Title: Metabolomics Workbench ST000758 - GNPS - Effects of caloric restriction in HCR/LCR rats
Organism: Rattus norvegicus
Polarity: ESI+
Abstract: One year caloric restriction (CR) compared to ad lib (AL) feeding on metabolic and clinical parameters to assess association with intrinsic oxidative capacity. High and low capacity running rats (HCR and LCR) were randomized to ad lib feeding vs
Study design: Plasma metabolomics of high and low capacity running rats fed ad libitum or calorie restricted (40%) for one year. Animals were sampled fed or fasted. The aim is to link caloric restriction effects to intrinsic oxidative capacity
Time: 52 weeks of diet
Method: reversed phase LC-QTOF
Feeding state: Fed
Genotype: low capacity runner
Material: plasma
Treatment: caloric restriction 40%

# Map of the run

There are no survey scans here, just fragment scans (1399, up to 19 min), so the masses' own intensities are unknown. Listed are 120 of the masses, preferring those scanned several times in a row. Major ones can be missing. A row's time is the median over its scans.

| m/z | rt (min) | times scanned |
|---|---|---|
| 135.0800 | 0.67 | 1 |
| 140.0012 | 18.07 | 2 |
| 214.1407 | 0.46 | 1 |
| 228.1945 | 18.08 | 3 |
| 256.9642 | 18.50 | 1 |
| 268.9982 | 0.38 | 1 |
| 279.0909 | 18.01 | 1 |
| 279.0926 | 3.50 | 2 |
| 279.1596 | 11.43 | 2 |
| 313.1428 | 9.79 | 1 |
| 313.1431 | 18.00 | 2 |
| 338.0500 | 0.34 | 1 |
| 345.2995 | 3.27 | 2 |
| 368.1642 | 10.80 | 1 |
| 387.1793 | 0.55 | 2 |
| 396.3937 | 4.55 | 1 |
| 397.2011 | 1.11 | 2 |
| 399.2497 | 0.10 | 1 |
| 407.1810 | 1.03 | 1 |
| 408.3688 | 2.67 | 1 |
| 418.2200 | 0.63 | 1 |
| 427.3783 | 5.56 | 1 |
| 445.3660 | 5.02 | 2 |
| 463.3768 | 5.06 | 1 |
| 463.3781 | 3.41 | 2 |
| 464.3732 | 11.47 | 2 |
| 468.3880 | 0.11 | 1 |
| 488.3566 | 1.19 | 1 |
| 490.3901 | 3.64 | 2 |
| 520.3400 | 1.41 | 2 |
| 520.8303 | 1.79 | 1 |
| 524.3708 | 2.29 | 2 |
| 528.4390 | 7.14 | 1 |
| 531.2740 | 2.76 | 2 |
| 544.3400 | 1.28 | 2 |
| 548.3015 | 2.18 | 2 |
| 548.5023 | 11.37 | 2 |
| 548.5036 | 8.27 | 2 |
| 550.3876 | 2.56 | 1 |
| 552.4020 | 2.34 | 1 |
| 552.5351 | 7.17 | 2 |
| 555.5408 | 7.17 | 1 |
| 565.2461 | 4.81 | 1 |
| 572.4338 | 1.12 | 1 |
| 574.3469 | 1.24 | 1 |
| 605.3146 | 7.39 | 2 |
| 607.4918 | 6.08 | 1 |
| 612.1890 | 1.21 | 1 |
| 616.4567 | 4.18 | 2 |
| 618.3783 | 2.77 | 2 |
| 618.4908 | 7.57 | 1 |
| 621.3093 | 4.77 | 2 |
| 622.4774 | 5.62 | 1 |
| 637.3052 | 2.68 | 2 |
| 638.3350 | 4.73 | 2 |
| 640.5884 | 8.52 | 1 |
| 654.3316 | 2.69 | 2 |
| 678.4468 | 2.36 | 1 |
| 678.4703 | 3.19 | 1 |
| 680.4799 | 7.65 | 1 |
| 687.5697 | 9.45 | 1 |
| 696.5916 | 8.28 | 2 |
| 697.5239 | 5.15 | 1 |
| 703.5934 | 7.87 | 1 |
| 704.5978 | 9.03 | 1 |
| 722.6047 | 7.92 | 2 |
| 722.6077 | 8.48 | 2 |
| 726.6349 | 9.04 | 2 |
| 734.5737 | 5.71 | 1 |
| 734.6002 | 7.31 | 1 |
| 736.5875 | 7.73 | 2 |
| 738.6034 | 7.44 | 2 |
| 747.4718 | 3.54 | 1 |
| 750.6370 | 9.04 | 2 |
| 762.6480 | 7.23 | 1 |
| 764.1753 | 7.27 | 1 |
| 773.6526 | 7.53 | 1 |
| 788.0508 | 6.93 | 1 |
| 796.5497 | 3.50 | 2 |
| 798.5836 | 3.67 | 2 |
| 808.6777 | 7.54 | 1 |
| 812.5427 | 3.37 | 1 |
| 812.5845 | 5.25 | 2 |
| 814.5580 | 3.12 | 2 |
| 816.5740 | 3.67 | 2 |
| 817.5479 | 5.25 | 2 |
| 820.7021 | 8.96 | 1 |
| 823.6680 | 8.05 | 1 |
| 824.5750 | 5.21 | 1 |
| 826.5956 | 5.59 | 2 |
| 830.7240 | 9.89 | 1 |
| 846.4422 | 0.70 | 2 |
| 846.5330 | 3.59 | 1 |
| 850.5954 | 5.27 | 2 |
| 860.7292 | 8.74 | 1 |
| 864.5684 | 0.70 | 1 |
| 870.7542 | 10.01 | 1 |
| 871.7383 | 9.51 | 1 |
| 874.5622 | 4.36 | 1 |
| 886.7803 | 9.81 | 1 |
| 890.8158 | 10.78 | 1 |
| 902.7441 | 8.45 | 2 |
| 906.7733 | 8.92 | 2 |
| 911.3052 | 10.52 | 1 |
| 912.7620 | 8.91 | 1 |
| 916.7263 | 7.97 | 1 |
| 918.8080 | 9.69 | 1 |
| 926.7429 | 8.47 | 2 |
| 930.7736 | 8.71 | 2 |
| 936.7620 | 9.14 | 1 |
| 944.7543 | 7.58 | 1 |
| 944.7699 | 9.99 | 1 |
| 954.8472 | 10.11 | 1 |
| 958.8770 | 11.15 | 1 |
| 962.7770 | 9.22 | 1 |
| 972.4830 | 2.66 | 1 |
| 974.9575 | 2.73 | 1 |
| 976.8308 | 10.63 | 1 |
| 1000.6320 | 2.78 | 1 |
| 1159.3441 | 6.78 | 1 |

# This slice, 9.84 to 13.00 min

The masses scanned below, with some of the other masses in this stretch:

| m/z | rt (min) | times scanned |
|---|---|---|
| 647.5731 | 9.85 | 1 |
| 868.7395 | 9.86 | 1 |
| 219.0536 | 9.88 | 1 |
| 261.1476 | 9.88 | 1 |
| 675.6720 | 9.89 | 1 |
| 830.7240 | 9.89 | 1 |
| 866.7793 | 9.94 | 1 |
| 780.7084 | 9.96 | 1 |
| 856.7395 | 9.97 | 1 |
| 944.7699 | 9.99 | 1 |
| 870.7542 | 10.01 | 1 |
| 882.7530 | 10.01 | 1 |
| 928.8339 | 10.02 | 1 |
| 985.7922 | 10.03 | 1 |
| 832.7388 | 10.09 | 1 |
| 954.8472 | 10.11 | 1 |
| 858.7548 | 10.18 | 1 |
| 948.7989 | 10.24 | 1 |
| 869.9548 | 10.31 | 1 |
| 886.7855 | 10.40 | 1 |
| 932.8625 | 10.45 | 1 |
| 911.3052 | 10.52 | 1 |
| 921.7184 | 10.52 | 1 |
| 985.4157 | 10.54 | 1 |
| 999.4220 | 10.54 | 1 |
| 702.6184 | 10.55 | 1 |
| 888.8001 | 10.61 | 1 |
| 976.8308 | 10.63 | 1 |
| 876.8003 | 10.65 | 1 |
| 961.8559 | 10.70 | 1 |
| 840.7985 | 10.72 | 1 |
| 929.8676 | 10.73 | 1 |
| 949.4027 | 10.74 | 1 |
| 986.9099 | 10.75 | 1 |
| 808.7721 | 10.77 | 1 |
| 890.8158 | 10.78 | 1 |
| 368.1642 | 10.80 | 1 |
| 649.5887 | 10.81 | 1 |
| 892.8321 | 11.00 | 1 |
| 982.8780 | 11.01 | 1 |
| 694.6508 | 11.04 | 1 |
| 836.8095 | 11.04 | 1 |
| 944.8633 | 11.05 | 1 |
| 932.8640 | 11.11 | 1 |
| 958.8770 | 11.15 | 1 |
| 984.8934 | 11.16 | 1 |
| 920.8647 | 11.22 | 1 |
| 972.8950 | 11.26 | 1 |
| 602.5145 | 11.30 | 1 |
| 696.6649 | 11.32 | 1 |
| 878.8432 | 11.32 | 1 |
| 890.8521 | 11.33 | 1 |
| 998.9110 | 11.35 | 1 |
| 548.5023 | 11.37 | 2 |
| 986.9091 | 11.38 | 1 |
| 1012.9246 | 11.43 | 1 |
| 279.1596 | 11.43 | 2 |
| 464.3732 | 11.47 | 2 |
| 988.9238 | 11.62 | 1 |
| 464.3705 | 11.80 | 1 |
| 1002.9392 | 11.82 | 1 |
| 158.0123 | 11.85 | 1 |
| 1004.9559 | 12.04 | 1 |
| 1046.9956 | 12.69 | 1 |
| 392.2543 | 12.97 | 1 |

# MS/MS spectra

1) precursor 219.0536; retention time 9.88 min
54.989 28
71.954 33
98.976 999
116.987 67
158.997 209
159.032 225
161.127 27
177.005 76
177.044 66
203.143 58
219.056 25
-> Reads as metal adduct ion.

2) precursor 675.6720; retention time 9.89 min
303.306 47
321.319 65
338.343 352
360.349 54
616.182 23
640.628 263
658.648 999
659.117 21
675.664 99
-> Neutral losses: NH3 to 658.648. Ranked ion formulas (unconfirmed): C44H87N2O2+, score 0.79. Under C44H87N2O2+: assigned product ions: 658.648 C44H84NO2+, 338.343 C22H44NO+, 303.306 C22H39+.

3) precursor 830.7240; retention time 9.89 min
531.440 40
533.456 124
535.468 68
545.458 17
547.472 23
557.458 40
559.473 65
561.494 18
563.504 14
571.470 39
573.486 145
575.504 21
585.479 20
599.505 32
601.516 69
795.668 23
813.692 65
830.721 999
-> Level 3: TG 49:4 | C52H92O6 | [M+NH4]+. Only the total of carbons and double bonds is known.
Peak assignments:
- m/z 830.721 C52H96NO6+ precursor
- m/z 599.505 C39H67O4+
- m/z 585.479 C37H63NO4+•
- m/z 575.504 C37H67O4+
- m/z 573.486 C37H65O4+
- m/z 571.470 C37H63O4+
- m/z 563.504 C36H67O4+
- m/z 559.473 C36H63O4+
- m/z 557.458 C36H61O4+
- m/z 547.472 C35H63O4+
- m/z 545.458 C35H61O4+
- m/z 533.456 C34H61O4+
- m/z 531.440 C34H59O4+

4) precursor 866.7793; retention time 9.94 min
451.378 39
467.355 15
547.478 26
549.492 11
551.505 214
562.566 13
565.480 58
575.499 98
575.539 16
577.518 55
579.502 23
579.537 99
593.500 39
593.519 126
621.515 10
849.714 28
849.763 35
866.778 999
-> Best ion formula, uncertain: C53H104NO7+.
Peak assignments:
- m/z 866.778 C53H104NO7+ precursor
- m/z 593.519 C37H69O5+
- m/z 593.500 C36H67NO5+•
- m/z 579.537 C37H71O4+
- m/z 579.502 C36H67O5+
- m/z 577.518 C37H69O4+
- m/z 575.539 C38H71O3+
- m/z 551.505 C35H67O4+
- m/z 549.492 C35H65O4+
- m/z 451.378 C28H51O4+

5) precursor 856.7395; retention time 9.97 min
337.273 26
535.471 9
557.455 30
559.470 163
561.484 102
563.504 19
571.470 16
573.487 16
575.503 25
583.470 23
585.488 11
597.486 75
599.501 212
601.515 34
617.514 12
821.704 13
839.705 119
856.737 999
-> Ion formula C54H98NO6+; adduct and structure open. Class: Glycerolipids.
Peak assignments:
- m/z 856.737 C54H98NO6+ precursor
- m/z 821.704 C54H93O5+ (loss of H2O + NH3)
- m/z 617.514 C39H69O5+
- m/z 599.501 C39H67O4+
- m/z 597.486 C39H65O4+
- m/z 585.488 C38H65O4+
- m/z 583.470 C38H63O4+
- m/z 575.503 C37H67O4+
- m/z 573.487 C37H65O4+
- m/z 571.470 C37H63O4+
- m/z 563.504 C36H67O4+
- m/z 559.470 C36H63O4+
- m/z 557.455 C36H61O4+
- m/z 535.471 C34H63O4+
- m/z 337.273 C21H37O3+

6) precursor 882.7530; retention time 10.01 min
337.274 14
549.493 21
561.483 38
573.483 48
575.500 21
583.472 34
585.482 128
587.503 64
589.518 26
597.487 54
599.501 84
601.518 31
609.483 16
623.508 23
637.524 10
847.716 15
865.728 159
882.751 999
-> [M+NH4]+ of TG 53:6, C56H96O6 (rule-based lipid annotation).
Peak assignments:
- m/z 882.751 C56H100NO6+ precursor
- m/z 865.728 C56H97O6+ (loss of NH3)
- m/z 847.716 C56H95O5+ (loss of H2O + NH3)
- m/z 637.524 C42H69O4+
- m/z 623.508 C41H67O4+
- m/z 601.518 C39H69O4+
- m/z 599.501 C39H67O4+
- m/z 597.487 C39H65O4+
- m/z 589.518 C38H69O4+
- m/z 587.503 C38H67O4+
- m/z 583.472 C38H63O4+
- m/z 549.493 C38H63NO+•
- m/z 337.274 C21H37O3+

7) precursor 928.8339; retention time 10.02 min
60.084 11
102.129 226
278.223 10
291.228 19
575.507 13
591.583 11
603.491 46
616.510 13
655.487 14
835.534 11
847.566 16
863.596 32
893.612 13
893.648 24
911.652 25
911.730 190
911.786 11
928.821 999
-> Best ion formula, uncertain: C59H110NO6+. Class: Glycerolipids.
Peak assignments:
- m/z 603.491 C37H65NO5+•
- m/z 575.507 C37H67O4+

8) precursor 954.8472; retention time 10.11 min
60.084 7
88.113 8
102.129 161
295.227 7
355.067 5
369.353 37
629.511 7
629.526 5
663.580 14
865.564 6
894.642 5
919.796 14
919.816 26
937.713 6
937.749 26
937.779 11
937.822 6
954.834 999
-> Best ion formula, uncertain: C61H112NO6+. This scan alone may not settle the call.

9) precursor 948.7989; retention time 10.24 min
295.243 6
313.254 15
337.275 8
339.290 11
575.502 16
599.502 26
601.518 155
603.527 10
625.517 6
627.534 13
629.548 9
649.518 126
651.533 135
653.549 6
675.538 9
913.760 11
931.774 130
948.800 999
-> triacylglycerol; TG 58:8; C61H102O6; [M+NH4]+. Only the total of carbons and double bonds is known.
Peak assignments:
- m/z 948.800 C61H106NO6+ precursor
- m/z 931.774 C61H103O6+ (loss of NH3)
- m/z 675.538 C45H71O4+
- m/z 651.533 C43H71O4+
- m/z 649.518 C43H69O4+
- m/z 629.548 C41H73O4+
- m/z 627.534 C41H71O4+
- m/z 625.517 C41H69O4+
- m/z 601.518 C39H69O4+
- m/z 599.502 C39H67O4+
- m/z 575.502 C37H67O4+
- m/z 339.290 C21H39O3+
- m/z 337.275 C21H37O3+
- m/z 313.254 C22H33O+

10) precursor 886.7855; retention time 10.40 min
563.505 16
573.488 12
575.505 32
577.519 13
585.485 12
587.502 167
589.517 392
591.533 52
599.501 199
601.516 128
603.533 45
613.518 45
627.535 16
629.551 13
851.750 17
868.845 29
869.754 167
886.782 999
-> Ion formula C56H104NO6+; adduct and structure open. Class: Glycerolipids.
Peak assignments:
- m/z 886.782 C56H104NO6+ precursor
- m/z 851.750 C56H99O5+ (loss of H2O + NH3)
- m/z 627.535 C41H71O4+
- m/z 613.518 C40H69O4+
- m/z 603.533 C39H71O4+
- m/z 599.501 C39H67O4+
- m/z 591.533 C38H71O4+
- m/z 589.517 C38H69O4+
- m/z 587.502 C38H67O4+
- m/z 575.505 C37H67O4+
- m/z 563.505 C36H67O4+

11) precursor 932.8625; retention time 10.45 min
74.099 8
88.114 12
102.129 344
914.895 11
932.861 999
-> Best ion formula, uncertain: C59H114NO6+.

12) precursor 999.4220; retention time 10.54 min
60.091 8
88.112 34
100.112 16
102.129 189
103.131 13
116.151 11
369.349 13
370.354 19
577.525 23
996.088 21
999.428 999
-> Fragments with one fitting formula: 102.129 C6H16N+, 100.112 C6H14N+, 88.112 C5H14N+.

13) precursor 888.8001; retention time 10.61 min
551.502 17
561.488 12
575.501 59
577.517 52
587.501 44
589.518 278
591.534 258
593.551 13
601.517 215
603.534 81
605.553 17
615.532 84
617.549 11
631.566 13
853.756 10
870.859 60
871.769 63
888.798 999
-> Ion formula C56H106NO6+; adduct and structure open.
Peak assignments:
- m/z 888.798 C56H106NO6+ precursor
- m/z 631.566 C41H75O4+
- m/z 605.553 C39H73O4+
- m/z 603.534 C39H71O4+
- m/z 601.517 C39H69O4+
- m/z 593.551 C38H73O4+
- m/z 591.534 C38H71O4+
- m/z 589.518 C38H69O4+
- m/z 587.501 C38H67O4+
- m/z 577.517 C37H69O4+
- m/z 561.488 C36H65O4+
- m/z 551.502 C35H67O4+

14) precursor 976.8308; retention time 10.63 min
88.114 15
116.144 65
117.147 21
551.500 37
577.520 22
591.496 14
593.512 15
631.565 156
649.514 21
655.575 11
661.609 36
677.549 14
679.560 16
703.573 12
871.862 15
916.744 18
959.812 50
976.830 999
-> Ion formula C63H110NO6+; adduct and structure open.
Peak assignments:
- m/z 976.830 C63H110NO6+ precursor
- m/z 959.812 C63H107O6+ (loss of NH3)
- m/z 677.549 C45H73O4+
- m/z 631.565 C41H75O4+
- m/z 593.512 C37H69O5+
- m/z 577.520 C37H69O4+

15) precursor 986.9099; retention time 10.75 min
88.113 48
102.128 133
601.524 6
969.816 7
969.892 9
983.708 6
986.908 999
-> Best ion formula, uncertain: C63H120NO6+.
Peak assignments:
- m/z 986.908 C63H120NO6+ precursor
- m/z 969.892 C63H117O6+ (loss of NH3)

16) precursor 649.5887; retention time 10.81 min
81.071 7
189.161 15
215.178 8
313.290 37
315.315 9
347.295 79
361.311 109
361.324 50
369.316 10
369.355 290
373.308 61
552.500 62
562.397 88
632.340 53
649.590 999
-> A weak lead: CE 18:2, C45H76O2, [M+H]+. This scan alone may not settle the call.
Peak assignments:
- m/z 649.590 C45H77O2+ precursor
- m/z 369.355 C27H45+
- m/z 361.311 C24H41O2+
- m/z 347.295 C23H39O2+
- m/z 313.290 C23H37+

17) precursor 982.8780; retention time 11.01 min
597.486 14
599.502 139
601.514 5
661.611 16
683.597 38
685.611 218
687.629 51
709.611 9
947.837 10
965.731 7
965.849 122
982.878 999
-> [M+NH4]+ of TG 60:5, C63H112O6 (rule-based lipid annotation). Sum composition; the individual chains are not resolved.
Peak assignments:
- m/z 982.878 C63H116NO6+ precursor
- m/z 709.611 C47H81O4+
- m/z 687.629 C45H83O4+
- m/z 685.611 C45H81O4+
- m/z 683.597 C45H79O4+
- m/z 661.611 C43H81O4+
- m/z 599.502 C39H67O4+
- m/z 597.486 C39H65O4+

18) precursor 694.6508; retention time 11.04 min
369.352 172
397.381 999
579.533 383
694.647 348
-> Best ion formula, uncertain: C47H84NO2+. This scan alone may not settle the call.

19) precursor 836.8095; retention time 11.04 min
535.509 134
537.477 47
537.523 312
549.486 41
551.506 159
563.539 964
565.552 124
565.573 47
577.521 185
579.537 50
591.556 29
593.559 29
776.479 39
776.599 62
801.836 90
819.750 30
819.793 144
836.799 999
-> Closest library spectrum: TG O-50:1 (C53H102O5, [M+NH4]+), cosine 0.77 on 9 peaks; too weak to name it.

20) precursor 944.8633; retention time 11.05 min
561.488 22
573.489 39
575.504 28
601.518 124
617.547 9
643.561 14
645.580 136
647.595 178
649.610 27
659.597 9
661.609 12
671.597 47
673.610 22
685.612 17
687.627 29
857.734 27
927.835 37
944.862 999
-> Level 3: TG 57:3 | C60H110O6 | [M+NH4]+. Only the total of carbons and double bonds is known.
Peak assignments:
- m/z 944.862 C60H114NO6+ precursor
- m/z 927.835 C60H111O6+ (loss of NH3)
- m/z 687.627 C45H83O4+
- m/z 685.612 C45H81O4+
- m/z 673.610 C44H81O4+
- m/z 671.597 C44H79O4+
- m/z 659.597 C43H79O4+
- m/z 647.595 C42H79O4+
- m/z 645.580 C42H77O4+
- m/z 601.518 C39H69O4+
- m/z 575.504 C37H67O4+
- m/z 573.489 C37H65O4+
- m/z 561.488 C36H65O4+

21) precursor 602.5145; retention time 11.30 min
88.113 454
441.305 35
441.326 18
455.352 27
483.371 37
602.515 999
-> Best ion formula, uncertain: C38H68NO4+. This scan alone may not settle the call.
Peak assignments:
- m/z 602.515 C38H68NO4+ precursor
- m/z 88.113 C5H14N+
Ranked candidates:
- CCCCCNC(=O)CCCCCCCCCCCCCOC1CC2(C)C(O)CCC2C2CCC3CC(=O)CCC3(C)C12 as [M+H]+ 9%
- CCCCCCCCCCCCCCCCCCCCCCCCCCCCCc1cc(=O)c2c(O)cc(O)cc2o1 as [M+NH4]+ 6%
- something else 85%

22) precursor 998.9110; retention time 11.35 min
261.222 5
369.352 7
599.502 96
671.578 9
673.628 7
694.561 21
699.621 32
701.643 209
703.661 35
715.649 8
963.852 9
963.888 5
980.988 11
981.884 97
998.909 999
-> [M+NH4]+ of TG 61:4, C64H116O6 (rule-based lipid annotation). Sum composition; the individual chains are not resolved.
Peak assignments:
- m/z 998.909 C64H120NO6+ precursor
- m/z 981.884 C64H117O6+ (loss of NH3)
- m/z 703.661 C46H87O4+
- m/z 701.643 C46H85O4+
- m/z 699.621 C45H81NO4+•
- m/z 599.502 C39H67O4+

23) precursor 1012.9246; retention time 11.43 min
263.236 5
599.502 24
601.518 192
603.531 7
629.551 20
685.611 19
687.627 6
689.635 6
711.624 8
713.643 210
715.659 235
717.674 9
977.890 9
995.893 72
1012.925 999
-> Ion formula C65H122NO6+; adduct and structure open. Class: Glycerolipids.
Peak assignments:
- m/z 1012.925 C65H122NO6+ precursor
- m/z 715.659 C47H87O4+
- m/z 713.643 C47H85O4+
- m/z 685.611 C45H81O4+
- m/z 629.551 C41H73O4+
- m/z 601.518 C39H69O4+
- m/z 599.502 C39H67O4+

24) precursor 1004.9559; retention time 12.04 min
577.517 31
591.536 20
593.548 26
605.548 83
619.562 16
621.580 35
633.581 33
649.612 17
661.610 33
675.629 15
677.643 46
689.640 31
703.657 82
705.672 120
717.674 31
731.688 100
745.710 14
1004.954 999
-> triacylglycerol; TG 61:1; C64H122O6; [M+NH4]+.
Peak assignments:
- m/z 1004.954 C64H126NO6+ precursor
- m/z 745.710 C49H93O4+
- m/z 731.688 C48H91O4+
- m/z 717.674 C47H89O4+
- m/z 677.643 C44H85O4+
- m/z 675.629 C44H83O4+
- m/z 649.612 C42H81O4+
- m/z 633.581 C41H77O4+
- m/z 621.580 C40H77O4+
- m/z 593.548 C38H73O4+
- m/z 591.536 C38H71O4+
- m/z 577.517 C37H69O4+

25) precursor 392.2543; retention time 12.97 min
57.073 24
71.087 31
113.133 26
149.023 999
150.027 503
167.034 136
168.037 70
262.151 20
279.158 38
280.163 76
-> Best ion formula, uncertain: C21H34N3O4+. The call may need more than this one scan.
Peak assignments:
- m/z 167.034 C8H7O4+
- m/z 149.023 C8H5O3+
Ranked candidates for C21H33N3O4 [M+H]+:
- CC(C)(C)C(=O)Nc1cc(NC(=O)C(C)(C)C)c(O)c(NC(=O)C(C)(C)C)c1 (in silico) 11%
- something else 89%

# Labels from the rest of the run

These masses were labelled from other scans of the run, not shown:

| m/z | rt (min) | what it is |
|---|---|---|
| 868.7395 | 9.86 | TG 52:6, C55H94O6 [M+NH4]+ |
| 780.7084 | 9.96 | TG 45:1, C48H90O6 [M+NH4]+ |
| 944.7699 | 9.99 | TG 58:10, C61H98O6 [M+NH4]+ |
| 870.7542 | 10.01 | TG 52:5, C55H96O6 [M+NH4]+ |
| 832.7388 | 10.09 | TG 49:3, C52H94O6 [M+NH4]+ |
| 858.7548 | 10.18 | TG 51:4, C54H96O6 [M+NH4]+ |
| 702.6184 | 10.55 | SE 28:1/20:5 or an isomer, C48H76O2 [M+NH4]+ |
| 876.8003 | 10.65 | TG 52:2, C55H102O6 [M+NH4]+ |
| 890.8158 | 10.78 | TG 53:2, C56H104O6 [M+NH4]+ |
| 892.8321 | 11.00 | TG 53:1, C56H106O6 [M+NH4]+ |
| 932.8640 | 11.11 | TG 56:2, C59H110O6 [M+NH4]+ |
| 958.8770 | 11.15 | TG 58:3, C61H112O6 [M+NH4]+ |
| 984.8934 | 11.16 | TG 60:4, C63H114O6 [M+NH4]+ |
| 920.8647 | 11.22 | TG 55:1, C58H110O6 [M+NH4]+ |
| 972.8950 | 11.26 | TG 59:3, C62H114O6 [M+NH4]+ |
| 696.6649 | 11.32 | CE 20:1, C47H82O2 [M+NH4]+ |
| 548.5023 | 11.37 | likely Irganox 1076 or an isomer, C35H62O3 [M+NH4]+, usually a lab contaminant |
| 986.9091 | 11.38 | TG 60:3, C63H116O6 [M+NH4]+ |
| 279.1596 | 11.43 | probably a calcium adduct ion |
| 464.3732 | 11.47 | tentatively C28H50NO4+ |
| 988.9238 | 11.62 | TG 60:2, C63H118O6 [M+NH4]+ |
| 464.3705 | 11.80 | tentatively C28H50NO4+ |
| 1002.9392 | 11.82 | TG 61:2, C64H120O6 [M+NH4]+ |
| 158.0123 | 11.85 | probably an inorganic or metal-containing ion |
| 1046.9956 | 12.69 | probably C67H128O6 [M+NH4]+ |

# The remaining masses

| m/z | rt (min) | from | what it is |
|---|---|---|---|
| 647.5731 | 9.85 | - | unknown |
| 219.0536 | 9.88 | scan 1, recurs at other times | probably a metal adduct ion (perhaps background, or a peak's tail) |
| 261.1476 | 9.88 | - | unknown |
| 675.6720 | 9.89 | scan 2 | unknown |
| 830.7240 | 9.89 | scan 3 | TG 49:4, C52H92O6 [M+NH4]+ |
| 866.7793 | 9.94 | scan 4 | tentatively C53H104NO7+ |
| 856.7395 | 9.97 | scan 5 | C54H98NO6+ |
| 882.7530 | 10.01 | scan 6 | TG 53:6, C56H96O6 [M+NH4]+ |
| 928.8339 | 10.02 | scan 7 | tentatively C59H110NO6+ |
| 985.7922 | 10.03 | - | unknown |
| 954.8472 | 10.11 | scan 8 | tentatively C61H112NO6+ |
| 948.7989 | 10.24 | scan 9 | TG 58:8, C61H102O6 [M+NH4]+ |
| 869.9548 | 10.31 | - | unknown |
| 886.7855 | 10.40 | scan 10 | C56H104NO6+ |
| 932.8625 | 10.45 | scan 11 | tentatively C59H114NO6+ |
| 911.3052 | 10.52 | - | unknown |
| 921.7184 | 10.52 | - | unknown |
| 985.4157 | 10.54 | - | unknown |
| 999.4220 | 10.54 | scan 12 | unknown |
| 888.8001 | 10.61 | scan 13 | C56H106NO6+ |
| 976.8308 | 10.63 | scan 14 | C63H110NO6+ |
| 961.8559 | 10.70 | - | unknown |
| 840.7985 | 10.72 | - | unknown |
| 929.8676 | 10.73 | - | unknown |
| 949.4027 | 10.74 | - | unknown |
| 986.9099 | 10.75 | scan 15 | tentatively C63H120NO6+ |
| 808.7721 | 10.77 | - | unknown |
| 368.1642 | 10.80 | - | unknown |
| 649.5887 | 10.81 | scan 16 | tentatively CE 18:2, C45H76O2 [M+H]+ |
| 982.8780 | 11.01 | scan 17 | TG 60:5, C63H112O6 [M+NH4]+ |
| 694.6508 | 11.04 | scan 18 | tentatively C47H84NO2+ |
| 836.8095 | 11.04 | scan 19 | unknown |
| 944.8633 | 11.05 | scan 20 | TG 57:3, C60H110O6 [M+NH4]+ |
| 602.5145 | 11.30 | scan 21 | tentatively C38H68NO4+ |
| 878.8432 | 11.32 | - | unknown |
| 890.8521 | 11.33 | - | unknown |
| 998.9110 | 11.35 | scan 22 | TG 61:4, C64H116O6 [M+NH4]+ |
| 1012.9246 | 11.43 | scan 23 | C65H122NO6+ |
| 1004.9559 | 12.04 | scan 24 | TG 61:1, C64H122O6 [M+NH4]+ |
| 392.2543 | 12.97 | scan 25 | tentatively C21H34N3O4+ |